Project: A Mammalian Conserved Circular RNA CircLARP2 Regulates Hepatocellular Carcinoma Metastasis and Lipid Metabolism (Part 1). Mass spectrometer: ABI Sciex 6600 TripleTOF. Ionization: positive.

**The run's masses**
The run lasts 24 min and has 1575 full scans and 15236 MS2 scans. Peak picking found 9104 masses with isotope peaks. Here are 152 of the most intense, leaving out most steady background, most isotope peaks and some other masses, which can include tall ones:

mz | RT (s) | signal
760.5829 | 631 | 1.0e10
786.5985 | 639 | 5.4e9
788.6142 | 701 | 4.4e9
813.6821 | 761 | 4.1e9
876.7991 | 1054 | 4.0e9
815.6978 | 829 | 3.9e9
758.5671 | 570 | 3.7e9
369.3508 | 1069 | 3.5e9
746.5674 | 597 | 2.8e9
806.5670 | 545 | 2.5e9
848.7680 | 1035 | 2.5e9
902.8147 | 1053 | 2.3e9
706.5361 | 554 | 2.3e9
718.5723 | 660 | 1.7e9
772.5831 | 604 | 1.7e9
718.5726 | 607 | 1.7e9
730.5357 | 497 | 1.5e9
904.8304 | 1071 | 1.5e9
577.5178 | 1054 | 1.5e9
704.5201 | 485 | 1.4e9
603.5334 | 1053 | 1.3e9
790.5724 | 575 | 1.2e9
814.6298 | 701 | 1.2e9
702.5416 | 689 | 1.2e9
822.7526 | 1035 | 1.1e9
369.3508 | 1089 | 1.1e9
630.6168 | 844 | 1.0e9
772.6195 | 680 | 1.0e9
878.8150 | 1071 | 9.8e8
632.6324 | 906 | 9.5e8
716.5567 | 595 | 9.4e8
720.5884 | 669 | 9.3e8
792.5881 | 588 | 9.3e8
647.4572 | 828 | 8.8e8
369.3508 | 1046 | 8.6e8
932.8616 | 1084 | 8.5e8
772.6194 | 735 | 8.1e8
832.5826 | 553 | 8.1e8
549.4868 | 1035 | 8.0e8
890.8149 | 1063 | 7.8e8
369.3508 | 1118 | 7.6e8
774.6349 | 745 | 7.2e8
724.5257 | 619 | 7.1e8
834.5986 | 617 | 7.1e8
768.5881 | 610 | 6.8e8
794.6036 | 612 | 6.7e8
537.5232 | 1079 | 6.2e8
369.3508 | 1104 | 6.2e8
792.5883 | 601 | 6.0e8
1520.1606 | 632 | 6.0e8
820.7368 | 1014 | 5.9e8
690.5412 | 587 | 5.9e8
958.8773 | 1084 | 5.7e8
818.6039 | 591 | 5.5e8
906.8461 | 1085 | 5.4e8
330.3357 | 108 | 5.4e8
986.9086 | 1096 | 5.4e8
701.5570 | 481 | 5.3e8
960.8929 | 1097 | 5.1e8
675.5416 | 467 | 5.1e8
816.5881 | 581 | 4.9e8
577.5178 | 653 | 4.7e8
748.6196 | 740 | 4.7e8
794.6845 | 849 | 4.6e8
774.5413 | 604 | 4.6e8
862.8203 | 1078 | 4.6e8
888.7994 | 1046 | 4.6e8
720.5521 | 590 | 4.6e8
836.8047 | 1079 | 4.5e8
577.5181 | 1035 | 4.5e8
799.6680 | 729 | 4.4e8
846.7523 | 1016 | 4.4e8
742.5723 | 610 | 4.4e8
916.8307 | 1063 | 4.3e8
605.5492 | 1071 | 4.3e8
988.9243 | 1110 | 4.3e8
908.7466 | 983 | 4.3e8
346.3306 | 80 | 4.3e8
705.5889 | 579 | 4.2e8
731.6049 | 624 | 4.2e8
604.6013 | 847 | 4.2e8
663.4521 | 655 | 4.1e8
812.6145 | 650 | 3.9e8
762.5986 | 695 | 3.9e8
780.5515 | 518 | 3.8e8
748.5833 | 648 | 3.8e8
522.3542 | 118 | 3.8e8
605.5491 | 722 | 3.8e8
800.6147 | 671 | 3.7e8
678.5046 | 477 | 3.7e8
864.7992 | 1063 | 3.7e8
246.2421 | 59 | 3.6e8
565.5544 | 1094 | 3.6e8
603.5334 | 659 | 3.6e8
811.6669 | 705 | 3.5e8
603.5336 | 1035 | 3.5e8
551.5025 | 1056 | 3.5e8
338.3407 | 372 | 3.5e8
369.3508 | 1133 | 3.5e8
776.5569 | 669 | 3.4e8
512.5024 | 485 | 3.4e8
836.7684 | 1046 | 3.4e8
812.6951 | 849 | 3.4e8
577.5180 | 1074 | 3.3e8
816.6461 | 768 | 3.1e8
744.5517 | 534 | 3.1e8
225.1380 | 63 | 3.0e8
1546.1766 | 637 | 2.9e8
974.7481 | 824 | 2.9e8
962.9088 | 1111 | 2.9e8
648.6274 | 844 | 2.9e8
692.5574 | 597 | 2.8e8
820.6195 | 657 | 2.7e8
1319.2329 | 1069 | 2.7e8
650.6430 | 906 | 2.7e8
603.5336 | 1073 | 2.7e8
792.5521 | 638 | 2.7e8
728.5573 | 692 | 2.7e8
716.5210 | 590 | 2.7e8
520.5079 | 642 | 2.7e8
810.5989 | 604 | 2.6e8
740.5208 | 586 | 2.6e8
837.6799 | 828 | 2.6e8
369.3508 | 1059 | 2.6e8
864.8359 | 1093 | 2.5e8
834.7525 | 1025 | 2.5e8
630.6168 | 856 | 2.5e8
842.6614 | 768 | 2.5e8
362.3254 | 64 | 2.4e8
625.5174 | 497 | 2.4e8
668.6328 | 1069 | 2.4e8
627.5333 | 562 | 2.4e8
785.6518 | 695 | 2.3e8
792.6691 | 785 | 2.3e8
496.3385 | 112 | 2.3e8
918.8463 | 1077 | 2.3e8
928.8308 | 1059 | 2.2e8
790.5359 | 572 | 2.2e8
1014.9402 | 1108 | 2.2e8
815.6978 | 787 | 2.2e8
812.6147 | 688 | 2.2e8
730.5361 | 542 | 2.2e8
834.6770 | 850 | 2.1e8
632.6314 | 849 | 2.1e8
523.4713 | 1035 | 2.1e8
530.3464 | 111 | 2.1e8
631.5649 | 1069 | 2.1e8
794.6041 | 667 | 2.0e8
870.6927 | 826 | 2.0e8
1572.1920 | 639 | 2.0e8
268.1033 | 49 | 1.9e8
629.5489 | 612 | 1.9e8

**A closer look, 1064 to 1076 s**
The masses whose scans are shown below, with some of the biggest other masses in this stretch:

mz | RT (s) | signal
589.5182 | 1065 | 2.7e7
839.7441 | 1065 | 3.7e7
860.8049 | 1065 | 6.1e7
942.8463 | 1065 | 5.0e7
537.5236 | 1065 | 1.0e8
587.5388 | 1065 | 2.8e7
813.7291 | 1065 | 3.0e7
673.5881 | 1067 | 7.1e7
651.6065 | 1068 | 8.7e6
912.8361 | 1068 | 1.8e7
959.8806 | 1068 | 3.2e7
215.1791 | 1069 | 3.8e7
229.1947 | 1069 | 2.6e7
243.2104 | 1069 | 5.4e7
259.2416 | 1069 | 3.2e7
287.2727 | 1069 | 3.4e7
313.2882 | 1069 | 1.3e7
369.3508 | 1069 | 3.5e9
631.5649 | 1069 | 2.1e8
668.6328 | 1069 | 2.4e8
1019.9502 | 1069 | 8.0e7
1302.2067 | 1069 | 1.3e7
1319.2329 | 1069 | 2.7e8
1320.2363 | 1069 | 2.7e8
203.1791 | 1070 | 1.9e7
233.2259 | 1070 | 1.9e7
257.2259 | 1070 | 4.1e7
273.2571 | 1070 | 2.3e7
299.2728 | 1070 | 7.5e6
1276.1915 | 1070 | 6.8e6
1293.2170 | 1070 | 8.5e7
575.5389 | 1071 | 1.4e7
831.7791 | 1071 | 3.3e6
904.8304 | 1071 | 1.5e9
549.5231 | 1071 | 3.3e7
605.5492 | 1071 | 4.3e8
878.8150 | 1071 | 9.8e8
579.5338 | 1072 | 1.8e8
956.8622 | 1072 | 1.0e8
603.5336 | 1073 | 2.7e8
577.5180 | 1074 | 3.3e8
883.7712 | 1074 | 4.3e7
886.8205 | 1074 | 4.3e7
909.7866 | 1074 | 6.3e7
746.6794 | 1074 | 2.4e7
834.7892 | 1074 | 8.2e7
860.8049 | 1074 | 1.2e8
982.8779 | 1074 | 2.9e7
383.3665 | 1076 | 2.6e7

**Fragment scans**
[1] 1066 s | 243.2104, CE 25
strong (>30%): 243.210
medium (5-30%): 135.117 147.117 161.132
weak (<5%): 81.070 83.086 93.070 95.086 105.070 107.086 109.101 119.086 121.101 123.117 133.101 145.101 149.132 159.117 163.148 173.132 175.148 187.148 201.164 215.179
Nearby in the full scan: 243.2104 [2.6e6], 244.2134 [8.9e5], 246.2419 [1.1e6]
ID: The ion is C18H27+. Estimated probability 1.00.
Assigned peaks:
  81.070 C6H9+
  83.086 C6H11+
  93.070 C7H9+
  95.086 C7H11+
  105.070 C8H9+
  107.086 C8H11+
  109.101 C8H13+
  119.086 C9H11+
  121.101 C9H13+
  123.117 C9H15+
  133.101 C10H13+
  135.117 C10H15+
  145.101 C11H13+
  147.117 C11H15+
  149.132 C11H17+
  159.117 C12H15+
  161.132 C12H17+
  163.148 C12H19+
  173.132 C13H17+
  175.148 C13H19+
  187.148 C14H19+
  201.164 C15H21+
  215.179 C16H23+
  243.210 precursor

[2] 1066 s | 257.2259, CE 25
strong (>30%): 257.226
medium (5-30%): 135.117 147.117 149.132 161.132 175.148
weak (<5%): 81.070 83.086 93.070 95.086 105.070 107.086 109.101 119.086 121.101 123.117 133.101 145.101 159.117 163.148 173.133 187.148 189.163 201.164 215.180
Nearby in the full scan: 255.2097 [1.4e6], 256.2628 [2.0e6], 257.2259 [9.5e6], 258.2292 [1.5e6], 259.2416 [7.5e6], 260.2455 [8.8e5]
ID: The ion is C19H29+. Estimated probability 1.00.
Assigned peaks:
  81.070 C6H9+
  83.086 C6H11+
  93.070 C7H9+
  95.086 C7H11+
  105.070 C8H9+
  107.086 C8H11+
  109.101 C8H13+
  119.086 C9H11+
  121.101 C9H13+
  123.117 C9H15+
  133.101 C10H13+
  135.117 C10H15+
  145.101 C11H13+
  147.117 C11H15+
  149.132 C11H17+
  159.117 C12H15+
  161.132 C12H17+
  163.148 C12H19+
  173.133 C13H17+
  175.148 C13H19+
  187.148 C14H19+
  189.163 C14H21+
  201.164 C15H21+
  215.180 C16H23+
  257.226 precursor

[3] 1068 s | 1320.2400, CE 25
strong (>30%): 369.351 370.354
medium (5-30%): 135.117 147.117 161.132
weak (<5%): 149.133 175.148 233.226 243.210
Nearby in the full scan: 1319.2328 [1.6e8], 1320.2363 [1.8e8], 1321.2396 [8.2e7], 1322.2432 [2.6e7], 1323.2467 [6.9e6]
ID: Fragments with one fitting formula: 161.132 C12H17+, 147.117 C11H15+, 135.117 C10H15+. No formula scored well. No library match.

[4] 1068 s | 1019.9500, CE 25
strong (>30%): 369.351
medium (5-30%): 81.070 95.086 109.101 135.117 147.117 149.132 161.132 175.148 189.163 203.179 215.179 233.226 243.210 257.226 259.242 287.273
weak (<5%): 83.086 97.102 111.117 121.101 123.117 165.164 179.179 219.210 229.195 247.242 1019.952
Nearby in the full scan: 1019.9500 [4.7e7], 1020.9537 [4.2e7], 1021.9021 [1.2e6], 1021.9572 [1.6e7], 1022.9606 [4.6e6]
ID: Fragments with one fitting formula: 161.132 C12H17+, 149.132 C11H17+, 147.117 C11H15+, 135.117 C10H15+, 109.101 C8H13+, 95.086 C7H11+, 81.070 C6H9+. No formula scored well. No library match.

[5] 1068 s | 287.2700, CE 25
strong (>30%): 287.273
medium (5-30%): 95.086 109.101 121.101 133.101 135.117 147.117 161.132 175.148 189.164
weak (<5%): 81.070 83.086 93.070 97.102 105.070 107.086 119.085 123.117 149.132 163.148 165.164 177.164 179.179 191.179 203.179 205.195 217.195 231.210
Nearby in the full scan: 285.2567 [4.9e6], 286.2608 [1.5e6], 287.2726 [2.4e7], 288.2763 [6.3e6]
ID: Fragments with one fitting formula: 165.164 C12H21+, 123.117 C9H15+, 109.101 C8H13+, 97.102 C7H13+, 95.086 C7H11+, 83.086 C6H11+, 81.070 C6H9+. No formula scored well. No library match.

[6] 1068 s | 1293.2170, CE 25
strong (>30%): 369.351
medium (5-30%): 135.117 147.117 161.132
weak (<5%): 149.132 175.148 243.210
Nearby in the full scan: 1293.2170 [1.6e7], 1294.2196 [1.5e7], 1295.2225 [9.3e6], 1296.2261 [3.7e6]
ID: Fragments with one fitting formula: 161.132 C12H17+, 147.117 C11H15+, 135.117 C10H15+. No formula scored well. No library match.

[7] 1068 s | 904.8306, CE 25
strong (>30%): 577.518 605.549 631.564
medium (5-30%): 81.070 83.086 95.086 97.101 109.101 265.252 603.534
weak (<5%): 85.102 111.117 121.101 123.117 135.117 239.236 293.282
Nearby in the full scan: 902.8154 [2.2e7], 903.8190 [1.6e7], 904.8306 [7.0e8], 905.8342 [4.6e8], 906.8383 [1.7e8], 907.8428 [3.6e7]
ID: [M+NH4]+ of TG 54:2, C57H106O6 (rule-based lipid annotation).
Assigned peaks:
  81.070 C6H9+
  83.086 C6H11+
  95.086 C7H11+
  97.101 C7H13+
  109.101 C8H13+
  111.117 C8H15+
  121.101 C9H13+
  123.117 C9H15+
  265.252 C18H33O+
  577.518 C37H69O4+
  603.534 C39H71O4+
  605.549 C39H73O4+

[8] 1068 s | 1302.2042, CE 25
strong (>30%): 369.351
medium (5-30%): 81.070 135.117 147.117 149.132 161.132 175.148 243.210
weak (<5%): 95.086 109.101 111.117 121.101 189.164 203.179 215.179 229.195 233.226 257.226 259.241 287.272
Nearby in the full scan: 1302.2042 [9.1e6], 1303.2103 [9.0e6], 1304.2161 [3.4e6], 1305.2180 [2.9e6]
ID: Best ion formula, uncertain: C90H157O4+. Estimated probability 0.69.
Assigned peaks:
  81.070 C6H9+
  95.086 C7H11+
  109.101 C8H13+
  135.117 C10H15+
  147.117 C11H15+
  149.132 C11H17+
  161.132 C12H17+
  175.148 C13H19+
  189.164 C14H21+
  215.179 C16H23+
  233.226 C17H29+
  243.210 C18H27+
  259.241 C19H31+
  369.351 C27H45+

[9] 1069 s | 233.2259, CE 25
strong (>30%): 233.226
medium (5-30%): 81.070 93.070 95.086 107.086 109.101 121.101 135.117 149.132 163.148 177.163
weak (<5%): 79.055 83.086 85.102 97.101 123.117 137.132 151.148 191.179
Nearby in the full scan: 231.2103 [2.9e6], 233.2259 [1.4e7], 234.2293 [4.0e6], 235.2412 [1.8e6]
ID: The ion is C17H29+. Estimated probability 1.00.
Assigned peaks:
  79.055 C6H7+
  81.070 C6H9+
  83.086 C6H11+
  85.102 C6H13+
  93.070 C7H9+
  95.086 C7H11+
  97.101 C7H13+
  107.086 C8H11+
  109.101 C8H13+
  121.101 C9H13+
  123.117 C9H15+
  135.117 C10H15+
  137.132 C10H17+
  149.132 C11H17+
  151.148 C11H19+
  163.148 C12H19+
  177.163 C13H21+
  191.179 C14H23+
  233.226 precursor

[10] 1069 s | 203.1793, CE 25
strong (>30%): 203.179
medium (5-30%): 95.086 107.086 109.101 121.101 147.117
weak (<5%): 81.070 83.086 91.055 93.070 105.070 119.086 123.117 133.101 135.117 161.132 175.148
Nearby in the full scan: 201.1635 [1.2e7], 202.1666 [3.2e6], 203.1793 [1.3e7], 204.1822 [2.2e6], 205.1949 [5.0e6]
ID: The ion is C15H23+. Estimated probability 1.00.
Assigned peaks:
  81.070 C6H9+
  83.086 C6H11+
  91.055 C7H7+
  93.070 C7H9+
  95.086 C7H11+
  105.070 C8H9+
  107.086 C8H11+
  109.101 C8H13+
  119.086 C9H11+
  121.101 C9H13+
  123.117 C9H15+
  133.101 C10H13+
  135.117 C10H15+
  147.117 C11H15+
  161.132 C12H17+
  175.148 C13H19+
  203.179 precursor

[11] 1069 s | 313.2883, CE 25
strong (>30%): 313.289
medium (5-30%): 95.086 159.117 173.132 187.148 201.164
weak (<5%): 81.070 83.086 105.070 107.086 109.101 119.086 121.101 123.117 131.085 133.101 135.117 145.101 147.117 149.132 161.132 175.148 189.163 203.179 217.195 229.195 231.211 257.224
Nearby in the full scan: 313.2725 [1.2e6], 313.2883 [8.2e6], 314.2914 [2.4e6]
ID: The ion is C23H37+. Estimated probability 0.90.
Assigned peaks:
  81.070 C6H9+
  83.086 C6H11+
  95.086 C7H11+
  105.070 C8H9+
  107.086 C8H11+
  109.101 C8H13+
  119.086 C9H11+
  121.101 C9H13+
  123.117 C9H15+
  131.085 C10H11+
  133.101 C10H13+
  135.117 C10H15+
  145.101 C11H13+
  147.117 C11H15+
  149.132 C11H17+
  159.117 C12H15+
  161.132 C12H17+
  173.132 C13H17+
  175.148 C13H19+
  187.148 C14H19+
  189.163 C14H21+
  201.164 C15H21+
  203.179 C15H23+
  217.195 C16H25+
  229.195 C17H25+
  231.211 C17H27+
  313.289 precursor

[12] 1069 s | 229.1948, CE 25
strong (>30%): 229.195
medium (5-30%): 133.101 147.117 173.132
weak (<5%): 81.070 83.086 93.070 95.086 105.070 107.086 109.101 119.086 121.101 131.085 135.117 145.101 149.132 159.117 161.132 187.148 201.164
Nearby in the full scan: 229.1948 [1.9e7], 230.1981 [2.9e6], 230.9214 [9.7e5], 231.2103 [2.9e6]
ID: Appears at about the same time as scan 11, which has this ion among its fragments, so it may be a piece formed before the scan. From this scan alone: The ion is C17H25+. Estimated probability 0.99.
Assigned peaks:
  81.070 C6H9+
  83.086 C6H11+
  93.070 C7H9+
  95.086 C7H11+
  105.070 C8H9+
  107.086 C8H11+
  109.101 C8H13+
  119.086 C9H11+
  121.101 C9H13+
  131.085 C10H11+
  133.101 C10H13+
  135.117 C10H15+
  145.101 C11H13+
  147.117 C11H15+
  149.132 C11H17+
  159.117 C12H15+
  161.132 C12H17+
  173.132 C13H17+
  187.148 C14H19+
  201.164 C15H21+
  229.195 precursor

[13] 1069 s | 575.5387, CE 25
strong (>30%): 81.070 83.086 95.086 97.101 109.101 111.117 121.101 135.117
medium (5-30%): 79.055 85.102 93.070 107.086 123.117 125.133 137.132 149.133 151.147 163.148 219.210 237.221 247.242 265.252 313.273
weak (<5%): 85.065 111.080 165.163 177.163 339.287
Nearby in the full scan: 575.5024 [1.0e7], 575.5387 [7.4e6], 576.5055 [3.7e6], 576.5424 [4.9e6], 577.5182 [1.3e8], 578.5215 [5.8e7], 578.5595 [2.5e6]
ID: Best ion formula, uncertain: C38H71O3+. Estimated probability 0.52. The spectrum may be mixed.
Assigned peaks:
  79.055 C6H7+
  81.070 C6H9+
  83.086 C6H11+
  85.065 C5H9O+
  85.102 C6H13+
  93.070 C7H9+
  95.086 C7H11+
  97.101 C7H13+
  107.086 C8H11+
  109.101 C8H13+
  111.080 C7H11O+
  111.117 C8H15+
  121.101 C9H13+
  123.117 C9H15+
  125.133 C9H17+
  135.117 C10H15+
  137.132 C10H17+
  149.133 C11H17+
  163.148 C12H19+
  219.210 C16H27+
  237.221 C16H29O+
  247.242 C18H31+
  265.252 C18H33O+
  313.273 C19H37O3+

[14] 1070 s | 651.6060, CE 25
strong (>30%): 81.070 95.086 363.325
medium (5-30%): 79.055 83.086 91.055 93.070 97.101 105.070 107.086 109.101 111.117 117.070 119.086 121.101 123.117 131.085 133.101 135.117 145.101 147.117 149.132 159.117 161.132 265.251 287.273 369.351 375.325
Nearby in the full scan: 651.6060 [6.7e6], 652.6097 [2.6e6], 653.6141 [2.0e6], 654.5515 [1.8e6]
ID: A weak lead: CE 18:1, C45H78O2, [M+H]+. Estimated probability 0.56.
Assigned peaks:
  79.055 C6H7+
  81.070 C6H9+
  83.086 C6H11+
  91.055 C7H7+
  93.070 C7H9+
  95.086 C7H11+
  97.101 C7H13+
  105.070 C8H9+
  107.086 C8H11+
  109.101 C8H13+
  111.117 C8H15+
  117.070 C9H9+
  119.086 C9H11+
  121.101 C9H13+
  123.117 C9H15+
  131.085 C10H11+
  133.101 C10H13+
  135.117 C10H15+
  145.101 C11H13+
  147.117 C11H15+
  149.132 C11H17+
  159.117 C12H15+
  161.132 C12H17+
  287.273 C21H35+
  363.325 C24H43O2+
  369.351 C27H45+
  375.325 C25H43O2+

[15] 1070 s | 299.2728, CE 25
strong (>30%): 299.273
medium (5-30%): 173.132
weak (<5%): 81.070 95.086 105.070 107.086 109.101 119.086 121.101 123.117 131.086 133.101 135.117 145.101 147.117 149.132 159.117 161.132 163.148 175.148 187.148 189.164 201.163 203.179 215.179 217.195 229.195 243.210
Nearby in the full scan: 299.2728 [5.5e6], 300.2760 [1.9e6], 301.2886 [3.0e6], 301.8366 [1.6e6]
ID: The ion is C22H35+. Estimated probability 0.98.
Assigned peaks:
  81.070 C6H9+
  95.086 C7H11+
  105.070 C8H9+
  107.086 C8H11+
  109.101 C8H13+
  119.086 C9H11+
  121.101 C9H13+
  123.117 C9H15+
  131.086 C10H11+
  133.101 C10H13+
  135.117 C10H15+
  145.101 C11H13+
  147.117 C11H15+
  149.132 C11H17+
  159.117 C12H15+
  161.132 C12H17+
  163.148 C12H19+
  173.132 C13H17+
  175.148 C13H19+
  187.148 C14H19+
  189.164 C14H21+
  201.163 C15H21+
  203.179 C15H23+
  215.179 C16H23+
  217.195 C16H25+
  229.195 C17H25+
  243.210 C18H27+
  299.273 precursor

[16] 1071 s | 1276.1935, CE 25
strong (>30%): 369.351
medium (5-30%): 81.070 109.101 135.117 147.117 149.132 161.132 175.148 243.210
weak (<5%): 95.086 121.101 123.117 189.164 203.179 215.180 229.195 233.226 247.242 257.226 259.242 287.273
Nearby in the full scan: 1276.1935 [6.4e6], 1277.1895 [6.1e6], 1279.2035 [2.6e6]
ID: Fragments with one fitting formula: 161.132 C12H17+, 149.132 C11H17+, 147.117 C11H15+, 135.117 C10H15+, 109.101 C8H13+, 81.070 C6H9+. No formula scored well. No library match.

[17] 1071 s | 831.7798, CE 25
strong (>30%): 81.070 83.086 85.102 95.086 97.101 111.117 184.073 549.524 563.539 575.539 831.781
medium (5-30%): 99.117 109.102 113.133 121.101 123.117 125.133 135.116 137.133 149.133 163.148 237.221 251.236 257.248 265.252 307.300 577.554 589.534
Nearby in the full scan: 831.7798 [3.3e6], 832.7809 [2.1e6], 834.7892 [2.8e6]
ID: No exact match. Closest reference: TG 50:1 ([M+H]+ 833.7593), shifted by -1.9793 (+CH2 -O). That gives C54H102O5 ([M+H]+). The scaffold is a hypothesis.
Assigned peaks:
  81.070 C6H9+
  83.086 C6H11+
  85.102 C6H13+
  95.086 C7H11+
  97.101 C7H13+
  109.102 C8H13+
  111.117 C8H15+
  121.101 C9H13+
  123.117 C9H15+
  125.133 C9H17+
  135.116 C10H15+
  137.133 C10H17+
  149.133 C11H17+
  163.148 C12H19+
  257.248 C16H33O2+
  265.252 C18H33O+
  549.524 C36H69O3+
  575.539 C38H71O3+
  831.781 precursor

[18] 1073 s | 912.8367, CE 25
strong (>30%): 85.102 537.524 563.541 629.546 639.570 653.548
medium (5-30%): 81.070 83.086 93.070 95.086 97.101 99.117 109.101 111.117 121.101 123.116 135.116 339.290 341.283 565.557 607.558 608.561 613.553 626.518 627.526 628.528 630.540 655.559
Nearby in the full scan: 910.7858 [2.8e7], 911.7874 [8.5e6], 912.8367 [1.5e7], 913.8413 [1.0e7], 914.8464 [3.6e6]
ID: Ion C59H110NO5+, likely [M+NH4]+ of C59H106O5; structure open. Estimated probability 0.93. Likely class: Glycerolipids.
Assigned peaks:
  81.070 C6H9+
  83.086 C6H11+
  85.102 C6H13+
  93.070 C7H9+
  95.086 C7H11+
  97.101 C7H13+
  99.117 C7H15+
  109.101 C8H13+
  111.117 C8H15+
  121.101 C9H13+
  123.116 C9H15+
  135.116 C10H15+
  339.290 C21H39O3+
  537.524 C35H69O3+
  563.541 C37H71O3+
  565.557 C37H73O3+
  608.561 C38H74NO4+
  639.570 C43H75O3+

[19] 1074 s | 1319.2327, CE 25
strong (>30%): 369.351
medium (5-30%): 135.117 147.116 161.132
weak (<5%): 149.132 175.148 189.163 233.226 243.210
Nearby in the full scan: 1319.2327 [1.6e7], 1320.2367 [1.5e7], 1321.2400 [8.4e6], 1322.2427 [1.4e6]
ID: A weak lead: CE 18:1, C45H78O2, [2M+NH4]+. This ion alone may not settle the call. Estimated probability 0.55.
Assigned peaks:
  135.117 C10H15+
  147.116 C11H15+
  161.132 C12H17+
  243.210 C18H27+
  369.351 C27H45+

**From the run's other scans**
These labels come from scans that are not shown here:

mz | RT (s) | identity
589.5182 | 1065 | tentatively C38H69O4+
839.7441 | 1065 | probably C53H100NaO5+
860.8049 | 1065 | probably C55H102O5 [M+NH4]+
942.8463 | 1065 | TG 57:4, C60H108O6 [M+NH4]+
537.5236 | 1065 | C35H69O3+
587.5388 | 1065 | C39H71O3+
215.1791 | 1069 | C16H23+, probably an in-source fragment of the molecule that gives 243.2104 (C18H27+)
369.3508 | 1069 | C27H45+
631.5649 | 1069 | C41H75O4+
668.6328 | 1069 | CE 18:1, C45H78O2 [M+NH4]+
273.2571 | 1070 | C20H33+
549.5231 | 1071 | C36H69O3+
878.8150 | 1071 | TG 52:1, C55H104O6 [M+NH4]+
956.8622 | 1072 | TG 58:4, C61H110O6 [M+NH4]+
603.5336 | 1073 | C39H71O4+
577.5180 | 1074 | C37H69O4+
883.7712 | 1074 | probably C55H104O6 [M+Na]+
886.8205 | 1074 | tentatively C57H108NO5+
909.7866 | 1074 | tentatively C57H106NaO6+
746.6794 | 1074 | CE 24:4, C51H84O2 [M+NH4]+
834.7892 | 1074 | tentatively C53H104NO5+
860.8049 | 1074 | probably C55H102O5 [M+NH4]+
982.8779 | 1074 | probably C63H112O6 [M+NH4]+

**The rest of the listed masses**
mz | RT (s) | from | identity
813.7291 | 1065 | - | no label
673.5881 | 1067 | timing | probably [M+Na]+ of the molecule that gives 651.6065 (tentatively CE 18:1)
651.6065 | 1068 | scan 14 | tentatively CE 18:1, C45H78O2 [M+H]+
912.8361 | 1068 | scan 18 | probably C59H106O5 [M+NH4]+
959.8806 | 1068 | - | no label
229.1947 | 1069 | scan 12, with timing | C17H25+, probably an in-source fragment of the molecule that gives 313.2882 (C23H37+)
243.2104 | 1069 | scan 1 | C18H27+
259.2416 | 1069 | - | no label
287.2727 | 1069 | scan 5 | no label
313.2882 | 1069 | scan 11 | C23H37+
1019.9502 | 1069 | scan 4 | no label
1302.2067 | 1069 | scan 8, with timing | probably [2M+H]+ of the molecule that gives 668.6328 (CE 18:1)
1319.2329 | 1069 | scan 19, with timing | probably [2M+NH4]+ of the molecule that gives 668.6328 (CE 18:1)
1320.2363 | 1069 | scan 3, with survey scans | probably an isotope peak of 1319.2329
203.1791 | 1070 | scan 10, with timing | C15H23+, probably an in-source fragment of the molecule that gives 313.2882 (C23H37+)
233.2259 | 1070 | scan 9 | C17H29+
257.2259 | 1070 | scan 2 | C19H29+
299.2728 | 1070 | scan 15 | C22H35+
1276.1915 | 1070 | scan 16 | no label
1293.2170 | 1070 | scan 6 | no label
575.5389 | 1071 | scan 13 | tentatively C38H71O3+ (the spectrum may be mixed)
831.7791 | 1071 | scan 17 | probably C54H102O5 [M+H]+
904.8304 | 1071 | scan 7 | TG 54:2, C57H106O6 [M+NH4]+
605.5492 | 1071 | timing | probably an in-source fragment of the molecule that gives 904.8304 (TG 54:2)
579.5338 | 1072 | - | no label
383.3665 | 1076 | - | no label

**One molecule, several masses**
- At 1068 s, 2 masses probably come from one molecule, tentatively CE 18:1 (C45H78O2): 651.6065 [M+H]+ and 673.5881 [M+Na]+.
- At 1069 s, 3 masses probably come from one molecule, CE 18:1 (C45H78O2): 668.6328 [M+NH4]+, 1302.2067 [2M+H]+ and 1319.2329 [2M+NH4]+.
- At 1071 s, 2 masses probably come from one molecule, TG 54:2 (C57H106O6): 904.8304 [M+NH4]+ and 605.5492 fragment.